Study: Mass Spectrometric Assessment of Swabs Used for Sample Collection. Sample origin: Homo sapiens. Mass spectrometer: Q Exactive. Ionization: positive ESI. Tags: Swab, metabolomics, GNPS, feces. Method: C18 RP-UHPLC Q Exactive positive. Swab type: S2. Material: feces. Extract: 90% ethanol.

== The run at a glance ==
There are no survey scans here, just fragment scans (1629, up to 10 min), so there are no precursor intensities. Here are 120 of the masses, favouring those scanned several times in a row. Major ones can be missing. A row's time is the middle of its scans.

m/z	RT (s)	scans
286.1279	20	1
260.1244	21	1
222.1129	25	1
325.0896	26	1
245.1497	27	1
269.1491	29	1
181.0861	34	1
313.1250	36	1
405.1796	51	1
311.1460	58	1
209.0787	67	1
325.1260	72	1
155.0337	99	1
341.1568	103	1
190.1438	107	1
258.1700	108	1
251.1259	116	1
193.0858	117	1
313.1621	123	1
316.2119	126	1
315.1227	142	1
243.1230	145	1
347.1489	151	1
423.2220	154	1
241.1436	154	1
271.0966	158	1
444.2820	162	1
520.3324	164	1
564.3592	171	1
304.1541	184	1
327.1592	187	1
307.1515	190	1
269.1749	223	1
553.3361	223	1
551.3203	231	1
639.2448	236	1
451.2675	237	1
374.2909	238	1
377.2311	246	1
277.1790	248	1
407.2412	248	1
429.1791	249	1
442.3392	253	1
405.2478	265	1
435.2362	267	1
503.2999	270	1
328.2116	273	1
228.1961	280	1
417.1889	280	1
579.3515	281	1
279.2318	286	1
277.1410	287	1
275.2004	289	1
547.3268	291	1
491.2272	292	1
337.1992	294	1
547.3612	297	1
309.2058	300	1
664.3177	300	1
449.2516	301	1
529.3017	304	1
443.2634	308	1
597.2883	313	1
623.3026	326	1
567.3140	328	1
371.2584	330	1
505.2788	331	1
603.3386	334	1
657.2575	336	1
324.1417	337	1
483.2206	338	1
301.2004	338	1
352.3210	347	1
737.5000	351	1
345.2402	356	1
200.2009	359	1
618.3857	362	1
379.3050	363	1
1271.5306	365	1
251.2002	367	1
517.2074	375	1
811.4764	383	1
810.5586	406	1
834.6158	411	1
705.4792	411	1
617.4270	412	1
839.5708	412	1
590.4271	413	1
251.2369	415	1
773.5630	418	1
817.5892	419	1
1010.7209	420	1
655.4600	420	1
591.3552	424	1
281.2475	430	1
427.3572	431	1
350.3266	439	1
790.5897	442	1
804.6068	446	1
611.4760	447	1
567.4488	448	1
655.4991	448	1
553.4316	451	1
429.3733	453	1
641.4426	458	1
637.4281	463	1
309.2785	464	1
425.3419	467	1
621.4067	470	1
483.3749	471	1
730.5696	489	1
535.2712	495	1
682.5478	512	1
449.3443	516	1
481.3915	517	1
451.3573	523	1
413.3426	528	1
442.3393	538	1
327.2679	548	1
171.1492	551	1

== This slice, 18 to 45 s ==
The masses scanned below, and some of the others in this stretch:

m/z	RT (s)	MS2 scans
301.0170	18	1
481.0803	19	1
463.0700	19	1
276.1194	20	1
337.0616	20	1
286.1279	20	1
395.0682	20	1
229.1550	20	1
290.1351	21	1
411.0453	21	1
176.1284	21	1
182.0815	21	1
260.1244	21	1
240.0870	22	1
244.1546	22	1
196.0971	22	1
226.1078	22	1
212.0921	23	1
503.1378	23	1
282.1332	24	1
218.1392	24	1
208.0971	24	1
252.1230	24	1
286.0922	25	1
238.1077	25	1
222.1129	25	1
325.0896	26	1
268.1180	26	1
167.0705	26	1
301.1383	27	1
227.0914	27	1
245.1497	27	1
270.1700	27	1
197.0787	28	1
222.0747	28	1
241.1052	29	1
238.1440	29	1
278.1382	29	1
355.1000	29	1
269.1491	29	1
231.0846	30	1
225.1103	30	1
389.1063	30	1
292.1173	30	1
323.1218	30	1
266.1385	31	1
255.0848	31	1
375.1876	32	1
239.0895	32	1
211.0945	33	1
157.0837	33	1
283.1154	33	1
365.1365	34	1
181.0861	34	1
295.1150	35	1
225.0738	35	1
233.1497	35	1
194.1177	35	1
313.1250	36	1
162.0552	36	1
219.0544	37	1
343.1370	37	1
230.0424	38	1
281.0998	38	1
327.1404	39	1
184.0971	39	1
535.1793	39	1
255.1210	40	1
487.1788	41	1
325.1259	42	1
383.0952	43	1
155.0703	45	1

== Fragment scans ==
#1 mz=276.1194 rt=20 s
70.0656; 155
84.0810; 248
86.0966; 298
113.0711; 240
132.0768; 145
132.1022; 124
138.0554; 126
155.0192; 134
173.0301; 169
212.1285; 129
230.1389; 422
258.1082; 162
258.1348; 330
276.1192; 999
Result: Losses from the precursor: H2O to 258.1082. Low-mass fragments fit 138.0554 C7H8NO2+, 132.1022 C6H14NO2+, 113.0711 C5H9N2O+, 86.0966 C5H12N+, 84.0810 C5H10N+, 70.0656 C4H8N+. Possible markers: 86.0966 (leucine or isoleucine immonium), 84.0810 (lysine or pipecolate immonium), 70.0656 (proline immonium). No confident formula. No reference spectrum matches.

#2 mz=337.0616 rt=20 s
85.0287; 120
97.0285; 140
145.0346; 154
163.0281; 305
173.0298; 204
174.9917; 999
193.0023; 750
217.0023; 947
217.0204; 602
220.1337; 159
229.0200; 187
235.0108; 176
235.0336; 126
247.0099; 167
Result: Low-mass fragments fit 97.0285 C5H5O2+, 85.0287 C4H5O2+. No confident formula. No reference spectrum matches.

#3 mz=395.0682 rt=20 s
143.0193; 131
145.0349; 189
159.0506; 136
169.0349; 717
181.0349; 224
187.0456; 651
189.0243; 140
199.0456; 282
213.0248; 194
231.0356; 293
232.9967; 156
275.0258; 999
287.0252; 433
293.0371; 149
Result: Candidate ion formulas, none certain: C14H16N2NaO10+ 0.17. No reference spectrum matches.

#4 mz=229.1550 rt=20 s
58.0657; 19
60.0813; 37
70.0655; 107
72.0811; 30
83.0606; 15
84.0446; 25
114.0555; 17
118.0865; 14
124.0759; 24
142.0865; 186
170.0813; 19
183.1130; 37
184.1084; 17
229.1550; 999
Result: [M]+ of C11H21N2O3; best candidate, uncertain: Tmap, CC(C(=O)N1CCCC1C(=O)[O-])[N+](C)(C)C. Confidence 0.67. Likely class: Carboxylic acids and derivatives.
Ranked candidates for C11H20N2O3 [M]+: Tmap, CC(C(=O)N1CCCC1C(=O)[O-])[N+](C)(C)C (67%); something else (33%)
Peak formulas, by exact mass: 58.0657 C3H8N+; 60.0813 C3H10N+; 70.0655 C4H8N+; 72.0811 C4H10N+; 83.0606 C4H7N2+; 84.0446 C4H6NO+; 114.0555 C5H8NO2+; 118.0865 C5H12NO2+; 124.0759 C7H10NO+; 142.0865 C7H12NO2+; 170.0813 C8H12NO3+; 183.1130 C9H15N2O2+; 229.1550 C11H21N2O3+ (precursor)

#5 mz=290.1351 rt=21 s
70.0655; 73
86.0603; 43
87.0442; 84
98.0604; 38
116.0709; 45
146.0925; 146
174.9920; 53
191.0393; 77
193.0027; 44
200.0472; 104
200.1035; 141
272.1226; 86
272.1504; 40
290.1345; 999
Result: The ion is C11H20N3O6+. This scan alone may not settle the call. Confidence 0.91.
Peak formulas, by exact mass: 70.0655 C4H8N+; 86.0603 C4H8NO+; 87.0442 C4H7O2+; 98.0604 C5H8NO+; 116.0709 C5H10NO2+; 146.0925 C5H12N3O2+; 200.1035 C8H14N3O3+; 290.1345 C11H20N3O6+ (precursor)

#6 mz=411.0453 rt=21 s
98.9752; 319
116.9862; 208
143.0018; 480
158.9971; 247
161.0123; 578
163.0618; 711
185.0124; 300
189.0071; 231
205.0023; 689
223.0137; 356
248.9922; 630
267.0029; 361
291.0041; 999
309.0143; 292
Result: Losses from the precursor: C6H10O5 to 248.9922. Candidate ion formulas, none certain: C11H15N4O11S+ 0.32. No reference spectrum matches.

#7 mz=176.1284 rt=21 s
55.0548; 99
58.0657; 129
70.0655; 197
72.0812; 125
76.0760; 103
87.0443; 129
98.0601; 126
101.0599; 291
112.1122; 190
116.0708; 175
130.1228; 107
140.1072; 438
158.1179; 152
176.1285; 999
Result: [M+H]+ of C8H17NO3; best candidate, uncertain: 5-(2-hydroxypropylamino)pentanoic acid, CC(O)CNCCCCC(=O)O. Confidence 0.58.
Ranked candidates for C8H17NO3 [M+H]+: 5-(2-hydroxypropylamino)pentanoic acid, CC(O)CNCCCCC(=O)O (58%); 5-(3-hydroxypropylamino)pentanoic acid, O=C(O)CCCCNCCCO (9%); something else (33%)
Peak formulas, by exact mass: 55.0548 C4H7+; 58.0657 C3H8N+; 70.0655 C4H8N+; 72.0812 C4H10N+; 76.0760 C3H10NO+; 87.0443 C4H7O2+; 98.0601 C5H8NO+; 101.0599 C5H9O2+; 112.1122 C7H14N+; 116.0708 C5H10NO2+; 130.1228 C7H16NO+; 140.1072 C8H14NO+; 158.1179 C8H16NO2+; 176.1285 C8H18NO3+ (precursor)

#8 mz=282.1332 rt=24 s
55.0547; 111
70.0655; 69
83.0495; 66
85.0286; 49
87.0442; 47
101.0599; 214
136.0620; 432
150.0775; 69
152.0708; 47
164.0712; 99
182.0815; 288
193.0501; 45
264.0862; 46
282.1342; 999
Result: Ion formula probably C14H20NO5+. This ion alone may not settle the call. Confidence 0.76.
Peak formulas, by exact mass: 55.0547 C4H7+; 70.0655 C4H8N+; 83.0495 C5H7O+; 85.0286 C4H5O2+; 87.0442 C4H7O2+; 101.0599 C5H9O2+; 152.0708 C8H10NO2+; 164.0712 C9H10NO2+; 182.0815 C9H12NO3+; 193.0501 C10H9O4+; 282.1342 C14H20NO5+ (precursor)

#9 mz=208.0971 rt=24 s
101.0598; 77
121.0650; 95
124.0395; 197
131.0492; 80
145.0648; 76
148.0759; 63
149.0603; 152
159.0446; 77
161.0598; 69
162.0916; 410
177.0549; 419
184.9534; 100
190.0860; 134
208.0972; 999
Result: The ion is C11H14NO3+. Confidence 1.00.
Peak formulas, by exact mass: 101.0598 C5H9O2+; 121.0650 C8H9O+; 124.0395 C6H6NO2+; 131.0492 C9H7O+; 145.0648 C10H9O+; 148.0759 C9H10NO+; 149.0603 C9H9O2+; 159.0446 C10H7O2+; 161.0598 C10H9O2+; 162.0916 C10H12NO+; 177.0549 C10H9O3+; 190.0860 C11H12NO2+; 208.0972 C11H14NO3+ (precursor)

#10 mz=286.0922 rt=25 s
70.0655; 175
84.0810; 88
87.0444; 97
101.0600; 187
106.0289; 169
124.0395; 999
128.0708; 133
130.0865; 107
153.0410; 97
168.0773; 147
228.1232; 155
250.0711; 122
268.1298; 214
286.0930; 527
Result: The ion is C12H16NO7+. Confidence 1.00.
Peak formulas, by exact mass: 70.0655 C4H8N+; 84.0810 C5H10N+; 87.0444 C4H7O2+; 101.0600 C5H9O2+; 106.0289 C6H4NO+; 124.0395 C6H6NO2+; 128.0708 C6H10NO2+; 130.0865 C6H12NO2+; 250.0711 C12H12NO5+; 286.0930 C12H16NO7+ (precursor)

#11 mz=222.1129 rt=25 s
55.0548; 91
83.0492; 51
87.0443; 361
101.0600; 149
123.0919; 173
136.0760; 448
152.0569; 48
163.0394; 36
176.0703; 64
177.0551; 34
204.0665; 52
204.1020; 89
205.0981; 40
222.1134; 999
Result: Ion formula probably C12H16NO3+. Confidence 0.88.
Peak formulas, by exact mass: 55.0548 C4H7+; 83.0492 C5H7O+; 87.0443 C4H7O2+; 101.0600 C5H9O2+; 136.0760 C8H10NO+; 163.0394 C9H7O3+; 176.0703 C10H10NO2+; 177.0551 C10H9O3+; 204.1020 C12H14NO2+; 222.1134 C12H16NO3+ (precursor)

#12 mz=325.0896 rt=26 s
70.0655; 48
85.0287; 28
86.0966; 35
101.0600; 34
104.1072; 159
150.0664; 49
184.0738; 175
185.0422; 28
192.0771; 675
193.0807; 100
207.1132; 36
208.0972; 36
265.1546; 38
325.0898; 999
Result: Ion formula probably C13H18NaO8+. This scan alone may not settle the call.

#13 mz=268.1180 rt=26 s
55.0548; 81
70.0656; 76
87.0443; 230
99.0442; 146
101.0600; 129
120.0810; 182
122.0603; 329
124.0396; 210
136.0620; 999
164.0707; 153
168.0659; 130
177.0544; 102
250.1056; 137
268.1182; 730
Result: The ion is C13H18NO5+. This ion alone may not settle the call. Confidence 0.96.
Peak formulas, by exact mass: 55.0548 C4H7+; 70.0656 C4H8N+; 87.0443 C4H7O2+; 99.0442 C5H7O2+; 101.0600 C5H9O2+; 120.0810 C8H10N+; 122.0603 C7H8NO+; 124.0396 C6H6NO2+; 164.0707 C9H10NO2+; 168.0659 C8H10NO3+; 177.0544 C10H9O3+; 268.1182 C13H18NO5+ (precursor)

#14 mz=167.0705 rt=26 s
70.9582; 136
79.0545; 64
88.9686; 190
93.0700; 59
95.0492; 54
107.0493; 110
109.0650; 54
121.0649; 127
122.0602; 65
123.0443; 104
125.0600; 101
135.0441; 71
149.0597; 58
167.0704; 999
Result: C9H11O3+; most likely C9H10O3 as [M+H]+. No structure assigned. Confidence 0.73.
Ranked candidates for C9H10O3 [M+H]+: Homovanillin, COc1cc(CC=O)ccc1O (6%); 2-methoxy-3,5-dimethylcyclohexa-2,5-diene-1,4-dione, COC1=C(C)C(=O)C(C)=CC1=O (4%); something else (90%)
Peak formulas, by exact mass: 79.0545 C6H7+; 93.0700 C7H9+; 95.0492 C6H7O+; 107.0493 C7H7O+; 109.0650 C7H9O+; 121.0649 C8H9O+; 123.0443 C7H7O2+; 125.0600 C7H9O2+; 135.0441 C8H7O2+; 149.0597 C9H9O2+; 167.0704 C9H11O3+ (precursor)

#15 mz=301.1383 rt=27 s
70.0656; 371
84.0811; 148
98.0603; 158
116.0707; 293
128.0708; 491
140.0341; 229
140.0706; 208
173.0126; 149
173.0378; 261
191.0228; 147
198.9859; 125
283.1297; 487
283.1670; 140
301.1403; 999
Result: Losses from the precursor: C8H13NO5 to 98.0603. Candidate ion formulas, none certain: C13H21N2O6+ 0.68. Top candidate: [M+H]+ of C13H20N2O6. Assuming C13H21N2O6+: peaks explained: 283.1297 C13H19N2O5+, 140.0706 C7H10NO2+, 140.0341 C6H6NO3+, 128.0708 C6H10NO2+, 116.0707 C5H10NO2+, 98.0603 C5H8NO+, 84.0811 C5H10N+, 70.0656 C4H8N+. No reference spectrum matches.

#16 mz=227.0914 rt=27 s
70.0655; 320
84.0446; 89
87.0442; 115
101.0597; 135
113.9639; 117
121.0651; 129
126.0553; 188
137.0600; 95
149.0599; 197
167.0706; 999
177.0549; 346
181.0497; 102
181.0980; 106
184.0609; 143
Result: Losses from the precursor: C2H6O to 181.0497, C2H4O2 to 167.0706. Low-mass fragments fit 121.0651 C8H9O+, 101.0597 C5H9O2+, 87.0442 C4H7O2+, 84.0446 C4H6NO+, 70.0655 C4H8N+. Possible markers: 70.0655 (proline immonium). No confident formula. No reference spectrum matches.

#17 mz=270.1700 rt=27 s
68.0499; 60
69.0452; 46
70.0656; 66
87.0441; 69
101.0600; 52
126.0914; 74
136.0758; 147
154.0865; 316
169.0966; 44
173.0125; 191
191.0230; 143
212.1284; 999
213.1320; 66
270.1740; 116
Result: Low-mass fragments fit 154.0865 C8H12NO2+, 136.0758 C8H10NO+, 126.0914 C7H12NO+, 101.0600 C5H9O2+, 87.0441 C4H7O2+, 70.0656 C4H8N+, 68.0499 C4H6N+. Candidate ion formulas, none certain: C14H24NO4+ 0.30. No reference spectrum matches.

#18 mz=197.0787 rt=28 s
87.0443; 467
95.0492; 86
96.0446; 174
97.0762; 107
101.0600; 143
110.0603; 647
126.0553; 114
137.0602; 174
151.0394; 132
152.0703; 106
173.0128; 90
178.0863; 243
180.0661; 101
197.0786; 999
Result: The ion is C8H14NaO4+. This ion alone may not settle the call.

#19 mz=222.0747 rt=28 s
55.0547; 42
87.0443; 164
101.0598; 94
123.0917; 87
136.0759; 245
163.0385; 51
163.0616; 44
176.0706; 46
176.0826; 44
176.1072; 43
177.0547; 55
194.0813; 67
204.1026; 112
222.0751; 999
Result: Losses from the precursor: CH3NO to 177.0547, CH2O2 to 176.0706. Low-mass fragments fit 136.0759 C8H10NO+, 101.0598 C5H9O2+, 87.0443 C4H7O2+, 55.0547 C4H7+. Possible markers: 136.0759 (tyrosine immonium). No confident formula. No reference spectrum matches.

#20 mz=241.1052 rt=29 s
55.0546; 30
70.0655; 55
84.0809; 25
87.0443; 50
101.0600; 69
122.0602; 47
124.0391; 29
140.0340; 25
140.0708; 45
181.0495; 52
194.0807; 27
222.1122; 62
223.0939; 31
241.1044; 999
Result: Losses from the precursor: H2O to 223.0939. Low-mass fragments fit 122.0602 C7H8NO+, 101.0600 C5H9O2+, 87.0443 C4H7O2+, 84.0809 C5H10N+, 70.0655 C4H8N+, 55.0546 C4H7+. Possible markers: 84.0809 (lysine or pipecolate immonium), 70.0655 (proline immonium). No confident formula. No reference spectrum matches.

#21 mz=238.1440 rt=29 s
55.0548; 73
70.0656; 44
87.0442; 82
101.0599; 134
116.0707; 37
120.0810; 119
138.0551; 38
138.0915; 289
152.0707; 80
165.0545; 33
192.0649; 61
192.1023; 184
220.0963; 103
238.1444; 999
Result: C13H20NO3+; most likely C13H19NO3 as [M+H]+. No structure assigned. Confidence 0.80.
Ranked candidates for C13H19NO3 [M+H]+: 7-Angelylretronecine, CC=C(C)C(=O)OC1CCN2CC=C(CO)C12 (28%); CC=C(C)C(=O)OCC1=CCC2CCC(O)N12 (6%); CC=C(C)C(=O)OCC1=CCN2CC(O)CC12 (4%); something else (62%)
Peak formulas, by exact mass: 55.0548 C4H7+; 70.0656 C4H8N+; 87.0442 C4H7O2+; 101.0599 C5H9O2+; 116.0707 C5H10NO2+; 120.0810 C8H10N+; 138.0551 C7H8NO2+; 138.0915 C8H12NO+; 152.0707 C8H10NO2+; 165.0545 C9H9O3+; 192.1023 C11H14NO2+; 238.1444 C13H20NO3+ (precursor)

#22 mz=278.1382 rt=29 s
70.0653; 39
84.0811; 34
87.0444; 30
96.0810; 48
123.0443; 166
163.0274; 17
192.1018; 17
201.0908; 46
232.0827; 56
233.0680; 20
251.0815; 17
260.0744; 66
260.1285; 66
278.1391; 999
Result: Losses from the precursor: H2O to 260.1285. Low-mass fragments fit 123.0443 C7H7O2+, 96.0810 C6H10N+, 87.0444 C4H7O2+, 84.0811 C5H10N+, 70.0653 C4H8N+. Possible markers: 84.0811 (lysine or pipecolate immonium), 70.0653 (proline immonium). No confident formula. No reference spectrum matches.

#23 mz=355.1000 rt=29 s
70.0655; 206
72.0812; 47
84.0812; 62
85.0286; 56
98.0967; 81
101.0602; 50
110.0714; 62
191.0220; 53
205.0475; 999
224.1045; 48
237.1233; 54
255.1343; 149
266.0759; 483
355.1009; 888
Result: Low-mass fragments fit 110.0714 C5H8N3+, 98.0967 C6H12N+, 85.0286 C4H5O2+, 84.0812 C5H10N+, 70.0655 C4H8N+. Possible markers: 70.0655 (proline immonium). Candidate ion formulas, none certain: C12H15N6O7+ 0.32. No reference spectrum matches.

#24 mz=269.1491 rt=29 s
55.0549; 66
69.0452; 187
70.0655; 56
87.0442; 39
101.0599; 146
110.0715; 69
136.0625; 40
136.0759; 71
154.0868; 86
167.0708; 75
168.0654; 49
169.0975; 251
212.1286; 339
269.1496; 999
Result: Ion formula probably C13H21N2O4+. This ion alone may not settle the call. Confidence 0.53.
Peak formulas, by exact mass: 55.0549 C4H7+; 69.0452 C3H5N2+; 70.0655 C4H8N+; 87.0442 C4H7O2+; 101.0599 C5H9O2+; 136.0625 C7H8N2O+•; 136.0759 C8H10NO+; 154.0868 C8H12NO2+; 167.0708 C9H11O3+; 168.0654 C8H10NO3+; 169.0975 C8H13N2O2+; 212.1286 C11H18NO3+; 269.1496 C13H21N2O4+ (precursor)

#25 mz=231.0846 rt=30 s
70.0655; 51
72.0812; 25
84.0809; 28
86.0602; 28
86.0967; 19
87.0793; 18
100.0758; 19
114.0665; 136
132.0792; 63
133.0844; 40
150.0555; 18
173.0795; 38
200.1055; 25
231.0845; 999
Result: Low-mass fragments fit 114.0665 C4H8N3O+, 100.0758 C5H10NO+, 86.0602 C4H8NO+, 84.0809 C5H10N+, 72.0812 C4H10N+, 70.0655 C4H8N+. Possible markers: 84.0809 (lysine or pipecolate immonium), 70.0655 (proline immonium). No confident formula. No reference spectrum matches.

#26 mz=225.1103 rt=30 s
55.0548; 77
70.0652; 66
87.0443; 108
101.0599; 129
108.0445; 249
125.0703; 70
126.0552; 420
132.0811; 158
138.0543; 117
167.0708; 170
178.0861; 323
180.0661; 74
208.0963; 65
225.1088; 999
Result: Low-mass fragments fit 167.0708 C9H11O3+, 132.0811 C9H10N+, 101.0599 C5H9O2+, 87.0443 C4H7O2+, 70.0652 C4H8N+, 55.0548 C4H7+. Possible markers: 70.0652 (proline immonium). No confident formula. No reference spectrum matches.

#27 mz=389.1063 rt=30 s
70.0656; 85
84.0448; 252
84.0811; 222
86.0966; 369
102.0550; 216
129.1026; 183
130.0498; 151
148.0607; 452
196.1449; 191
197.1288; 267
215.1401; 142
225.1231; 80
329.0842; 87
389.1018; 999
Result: Low-mass fragments fit 148.0607 C5H10NO4+, 130.0498 C5H8NO3+, 129.1026 C6H13N2O+, 102.0550 C4H8NO2+, 86.0966 C5H12N+, 84.0811 C5H10N+, 84.0448 C4H6NO+, 70.0656 C4H8N+. Possible markers: 86.0966 (leucine or isoleucine immonium), 84.0811 (lysine or pipecolate immonium), 84.0448 (glutamate or glutamine fragment). No confident formula. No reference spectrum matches.

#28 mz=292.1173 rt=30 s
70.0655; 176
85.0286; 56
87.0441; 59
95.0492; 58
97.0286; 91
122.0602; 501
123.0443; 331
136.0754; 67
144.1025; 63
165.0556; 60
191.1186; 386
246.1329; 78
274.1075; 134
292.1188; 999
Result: The ion is C15H18NO5+. This scan alone may not settle the call. Confidence 0.93.
Peak formulas, by exact mass: 70.0655 C4H8N+; 85.0286 C4H5O2+; 87.0441 C4H7O2+; 95.0492 C6H7O+; 97.0286 C5H5O2+; 122.0602 C7H8NO+; 123.0443 C7H7O2+; 136.0754 C8H10NO+; 144.1025 C7H14NO2+; 165.0556 C9H9O3+; 274.1075 C15H16NO4+; 292.1188 C15H18NO5+ (precursor)

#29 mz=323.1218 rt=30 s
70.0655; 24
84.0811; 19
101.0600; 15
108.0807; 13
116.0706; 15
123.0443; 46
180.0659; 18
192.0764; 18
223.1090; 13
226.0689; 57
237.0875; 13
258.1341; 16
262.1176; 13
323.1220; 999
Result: Ion formula probably C13H20N2NaO6+. This ion alone may not settle the call. Confidence 0.65.
Peak formulas, by exact mass: 70.0655 C4H8N+; 84.0811 C5H10N+; 101.0600 C5H9O2+; 108.0807 C7H10N+; 116.0706 C5H10NO2+; 123.0443 C7H7O2+; 180.0659 C9H10NO3+; 223.1090 C11H15N2O3+; 226.0689 C8H13NNaO5+; 237.0875 C11H13N2O4+; 258.1341 C12H20NO5+; 323.1220 C13H20N2NaO6+ (precursor)

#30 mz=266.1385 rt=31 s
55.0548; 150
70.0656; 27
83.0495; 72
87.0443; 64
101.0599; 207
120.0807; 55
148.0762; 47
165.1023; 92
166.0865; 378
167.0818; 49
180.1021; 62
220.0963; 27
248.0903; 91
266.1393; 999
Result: The ion is C14H20NO4+. Confidence 0.99.
Peak formulas, by exact mass: 55.0548 C4H7+; 70.0656 C4H8N+; 83.0495 C5H7O+; 87.0443 C4H7O2+; 101.0599 C5H9O2+; 120.0807 C8H10N+; 148.0762 C9H10NO+; 166.0865 C9H12NO2+; 180.1021 C10H14NO2+; 220.0963 C12H14NO3+; 266.1393 C14H20NO4+ (precursor)

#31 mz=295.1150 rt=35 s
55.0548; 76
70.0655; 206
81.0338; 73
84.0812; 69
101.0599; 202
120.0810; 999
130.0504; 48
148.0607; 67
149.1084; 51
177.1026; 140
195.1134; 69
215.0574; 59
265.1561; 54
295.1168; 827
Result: Low-mass fragments fit 120.0810 C8H10N+, 101.0599 C5H9O2+, 84.0812 C5H10N+, 81.0338 C5H5O+, 70.0655 C4H8N+, 55.0548 C4H7+. Possible markers: 120.0810 (phenylalanine immonium), 70.0655 (proline immonium). No confident formula. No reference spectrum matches.

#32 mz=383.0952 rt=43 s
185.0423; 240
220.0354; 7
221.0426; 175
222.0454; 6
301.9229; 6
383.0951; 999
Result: C15H20NaO10+; most likely C15H20O10 as [M+Na]+. No structure assigned. Confidence 0.99.
Ranked candidates for C15H20O10 [M+Na]+: Glucosyringic acid, COc1cc(C(=O)O)cc(OC)c1OC1OC(CO)C(O)C(O)C1O (14%); Benzoic acid + 1O, 2MeO, O-Hex, COc1cc(C(=O)OC2OC(CO)C(O)C(O)C2O)cc(OC)c1O (8%); COc1cc(C(=O)OC2OC(CO)C(O)C(O)C2O)cc(O)c1OC (3%); something else (75%)
Peak formulas, by exact mass: 185.0423 C6H10NaO5+; 221.0426 C9H10NaO5+; 383.0951 C15H20NaO10+ (precursor)

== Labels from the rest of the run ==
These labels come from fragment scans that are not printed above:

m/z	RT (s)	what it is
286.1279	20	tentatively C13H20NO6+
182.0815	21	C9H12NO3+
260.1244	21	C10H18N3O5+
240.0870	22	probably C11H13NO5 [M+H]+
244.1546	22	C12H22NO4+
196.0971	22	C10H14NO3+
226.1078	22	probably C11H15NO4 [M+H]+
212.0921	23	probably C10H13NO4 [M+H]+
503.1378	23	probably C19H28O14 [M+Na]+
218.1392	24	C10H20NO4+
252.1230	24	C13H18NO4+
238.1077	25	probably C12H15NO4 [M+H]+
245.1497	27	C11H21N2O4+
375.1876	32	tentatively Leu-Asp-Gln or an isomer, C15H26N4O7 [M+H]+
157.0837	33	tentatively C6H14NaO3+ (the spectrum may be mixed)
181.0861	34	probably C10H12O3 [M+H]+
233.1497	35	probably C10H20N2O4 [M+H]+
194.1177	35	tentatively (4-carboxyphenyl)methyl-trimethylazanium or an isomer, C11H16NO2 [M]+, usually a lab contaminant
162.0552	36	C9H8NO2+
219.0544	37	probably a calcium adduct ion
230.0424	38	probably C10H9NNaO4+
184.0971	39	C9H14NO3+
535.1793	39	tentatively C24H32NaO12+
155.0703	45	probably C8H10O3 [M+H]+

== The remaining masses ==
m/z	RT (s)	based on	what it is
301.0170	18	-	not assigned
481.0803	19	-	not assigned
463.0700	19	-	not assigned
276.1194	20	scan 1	not assigned
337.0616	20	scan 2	not assigned
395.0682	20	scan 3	not assigned
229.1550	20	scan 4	tentatively Tmap, C11H21N2O3 [M]+
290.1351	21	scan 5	probably C11H20N3O6+
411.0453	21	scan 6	not assigned
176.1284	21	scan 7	tentatively 5-(2-hydroxypropylamino)pentanoic acid, C8H17NO3 [M+H]+
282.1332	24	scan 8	tentatively C14H20NO5+
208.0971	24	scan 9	C11H14NO3+
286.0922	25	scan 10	C12H16NO7+
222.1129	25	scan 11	tentatively C12H16NO3+
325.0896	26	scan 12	tentatively C13H18NaO8+
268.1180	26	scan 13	probably C13H18NO5+
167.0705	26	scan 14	probably C9H10O3 [M+H]+
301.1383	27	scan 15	not assigned
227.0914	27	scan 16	not assigned
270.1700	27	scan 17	not assigned
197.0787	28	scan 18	probably C8H14NaO4+
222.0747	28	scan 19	not assigned
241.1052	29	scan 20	not assigned
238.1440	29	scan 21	probably C13H19NO3 [M+H]+
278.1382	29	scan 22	not assigned
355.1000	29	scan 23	not assigned
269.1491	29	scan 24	tentatively C13H21N2O4+
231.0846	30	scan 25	not assigned
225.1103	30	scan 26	not assigned
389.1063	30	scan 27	not assigned
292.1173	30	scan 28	probably C15H18NO5+
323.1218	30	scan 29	tentatively C13H20N2NaO6+
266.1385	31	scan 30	C14H20NO4+
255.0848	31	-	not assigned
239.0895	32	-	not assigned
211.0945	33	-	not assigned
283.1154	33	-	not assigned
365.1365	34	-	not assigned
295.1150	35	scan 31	not assigned
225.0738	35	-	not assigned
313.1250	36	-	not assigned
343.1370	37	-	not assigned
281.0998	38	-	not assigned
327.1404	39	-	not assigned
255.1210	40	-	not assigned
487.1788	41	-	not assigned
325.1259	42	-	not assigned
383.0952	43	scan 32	probably C15H20O10 [M+Na]+